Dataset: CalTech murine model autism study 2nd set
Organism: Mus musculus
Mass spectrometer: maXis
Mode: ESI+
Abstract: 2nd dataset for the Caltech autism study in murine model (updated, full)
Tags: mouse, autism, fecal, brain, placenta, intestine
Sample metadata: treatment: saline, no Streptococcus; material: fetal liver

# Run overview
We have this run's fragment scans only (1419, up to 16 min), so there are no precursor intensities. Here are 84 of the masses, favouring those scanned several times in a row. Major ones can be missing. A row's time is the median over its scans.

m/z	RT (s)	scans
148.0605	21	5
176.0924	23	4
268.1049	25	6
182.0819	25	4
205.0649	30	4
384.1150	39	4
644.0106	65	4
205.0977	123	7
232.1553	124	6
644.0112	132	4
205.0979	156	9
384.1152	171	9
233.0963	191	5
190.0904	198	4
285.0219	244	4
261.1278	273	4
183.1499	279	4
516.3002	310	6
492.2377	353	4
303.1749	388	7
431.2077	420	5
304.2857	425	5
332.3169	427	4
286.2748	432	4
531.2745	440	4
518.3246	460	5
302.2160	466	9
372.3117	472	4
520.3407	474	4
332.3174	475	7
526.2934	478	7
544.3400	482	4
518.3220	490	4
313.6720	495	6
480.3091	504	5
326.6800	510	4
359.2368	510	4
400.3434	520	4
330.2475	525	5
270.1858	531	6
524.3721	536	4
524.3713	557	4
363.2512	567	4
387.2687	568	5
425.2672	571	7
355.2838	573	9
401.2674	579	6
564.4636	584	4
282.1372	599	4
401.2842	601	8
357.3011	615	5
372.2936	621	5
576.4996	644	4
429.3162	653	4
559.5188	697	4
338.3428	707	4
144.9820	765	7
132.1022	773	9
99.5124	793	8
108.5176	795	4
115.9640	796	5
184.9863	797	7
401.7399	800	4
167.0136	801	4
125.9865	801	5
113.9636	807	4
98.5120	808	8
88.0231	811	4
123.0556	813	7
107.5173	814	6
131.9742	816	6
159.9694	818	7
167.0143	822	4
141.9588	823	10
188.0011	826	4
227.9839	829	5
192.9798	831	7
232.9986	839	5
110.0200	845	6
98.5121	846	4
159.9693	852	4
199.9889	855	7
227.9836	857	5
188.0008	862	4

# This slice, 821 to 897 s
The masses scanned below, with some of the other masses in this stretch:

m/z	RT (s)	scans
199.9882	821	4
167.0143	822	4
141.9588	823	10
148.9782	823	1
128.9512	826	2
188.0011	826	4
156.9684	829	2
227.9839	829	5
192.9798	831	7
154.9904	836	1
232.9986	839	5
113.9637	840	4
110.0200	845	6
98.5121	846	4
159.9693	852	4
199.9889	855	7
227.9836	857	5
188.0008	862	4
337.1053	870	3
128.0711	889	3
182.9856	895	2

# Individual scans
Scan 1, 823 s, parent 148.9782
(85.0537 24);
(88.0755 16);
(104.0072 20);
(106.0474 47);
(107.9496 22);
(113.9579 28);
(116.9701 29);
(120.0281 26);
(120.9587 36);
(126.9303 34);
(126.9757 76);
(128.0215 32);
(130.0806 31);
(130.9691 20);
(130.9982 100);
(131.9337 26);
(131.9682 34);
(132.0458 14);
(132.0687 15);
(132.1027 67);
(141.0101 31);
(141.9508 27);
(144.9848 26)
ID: No confident formula. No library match.

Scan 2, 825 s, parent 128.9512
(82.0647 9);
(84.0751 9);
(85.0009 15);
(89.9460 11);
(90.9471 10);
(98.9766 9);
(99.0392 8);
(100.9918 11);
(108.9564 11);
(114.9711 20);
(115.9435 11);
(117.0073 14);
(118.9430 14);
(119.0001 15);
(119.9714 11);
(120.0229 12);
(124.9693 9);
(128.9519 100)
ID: Best ion formula, uncertain: C2H3Cl2O2+. A better scan would help confirm this.

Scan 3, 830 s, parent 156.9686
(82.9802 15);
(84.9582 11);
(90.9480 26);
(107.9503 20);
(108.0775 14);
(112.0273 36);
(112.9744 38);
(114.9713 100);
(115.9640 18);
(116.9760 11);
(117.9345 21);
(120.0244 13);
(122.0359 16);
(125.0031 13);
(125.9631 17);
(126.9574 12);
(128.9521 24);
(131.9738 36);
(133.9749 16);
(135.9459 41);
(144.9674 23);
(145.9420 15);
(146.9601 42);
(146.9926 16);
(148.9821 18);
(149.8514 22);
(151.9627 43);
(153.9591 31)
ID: Likely inorganic or metal-containing ion. A better scan would help confirm this. Confidence 0.59.

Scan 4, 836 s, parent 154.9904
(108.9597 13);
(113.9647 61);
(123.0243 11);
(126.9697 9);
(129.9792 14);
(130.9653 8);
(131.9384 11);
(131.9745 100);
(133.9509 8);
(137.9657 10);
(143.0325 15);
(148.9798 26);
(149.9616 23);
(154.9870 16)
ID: Likely inorganic or metal-containing ion. A better scan would help confirm this. Confidence 0.69.

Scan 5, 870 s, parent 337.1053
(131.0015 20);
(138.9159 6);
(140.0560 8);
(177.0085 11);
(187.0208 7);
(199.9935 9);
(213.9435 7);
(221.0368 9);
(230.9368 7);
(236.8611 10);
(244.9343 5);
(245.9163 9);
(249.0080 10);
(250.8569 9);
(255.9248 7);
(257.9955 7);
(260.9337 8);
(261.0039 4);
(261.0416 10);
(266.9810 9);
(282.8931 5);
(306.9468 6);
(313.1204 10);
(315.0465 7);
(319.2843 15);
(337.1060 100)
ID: Best ion formula, uncertain: C18H18NaO5+. A better scan would help confirm this.

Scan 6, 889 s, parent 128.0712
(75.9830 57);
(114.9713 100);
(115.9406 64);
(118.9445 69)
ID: Best ion formula, uncertain: C6H10NO2+. A better scan would help confirm this.

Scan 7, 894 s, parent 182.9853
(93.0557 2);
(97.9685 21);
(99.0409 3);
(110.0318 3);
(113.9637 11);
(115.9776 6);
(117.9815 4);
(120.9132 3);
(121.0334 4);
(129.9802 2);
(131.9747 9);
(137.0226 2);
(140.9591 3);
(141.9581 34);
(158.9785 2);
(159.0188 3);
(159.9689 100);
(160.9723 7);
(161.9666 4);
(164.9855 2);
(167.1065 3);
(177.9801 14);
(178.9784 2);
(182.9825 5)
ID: Likely inorganic or metal-containing ion. Confidence 0.80.

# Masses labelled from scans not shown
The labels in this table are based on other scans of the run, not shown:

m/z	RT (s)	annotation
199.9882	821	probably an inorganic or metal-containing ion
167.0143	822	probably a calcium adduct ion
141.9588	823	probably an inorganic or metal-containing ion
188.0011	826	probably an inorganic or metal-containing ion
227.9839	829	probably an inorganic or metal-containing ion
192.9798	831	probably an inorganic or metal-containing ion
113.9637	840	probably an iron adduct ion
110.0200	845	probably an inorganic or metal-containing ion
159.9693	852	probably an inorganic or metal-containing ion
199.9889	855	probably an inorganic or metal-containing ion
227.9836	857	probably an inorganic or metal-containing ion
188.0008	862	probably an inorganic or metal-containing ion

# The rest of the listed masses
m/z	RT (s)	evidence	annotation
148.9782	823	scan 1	unlabelled
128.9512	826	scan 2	tentatively C2H3Cl2O2+
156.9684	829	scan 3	probably an inorganic or metal-containing ion
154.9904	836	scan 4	probably an inorganic or metal-containing ion
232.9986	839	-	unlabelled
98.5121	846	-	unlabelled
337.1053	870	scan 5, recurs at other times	tentatively C18H18NaO5+ (perhaps background, or a peak's tail)
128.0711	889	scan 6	tentatively C6H10NO2+
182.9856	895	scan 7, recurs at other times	probably an inorganic or metal-containing ion (perhaps background, or a peak's tail)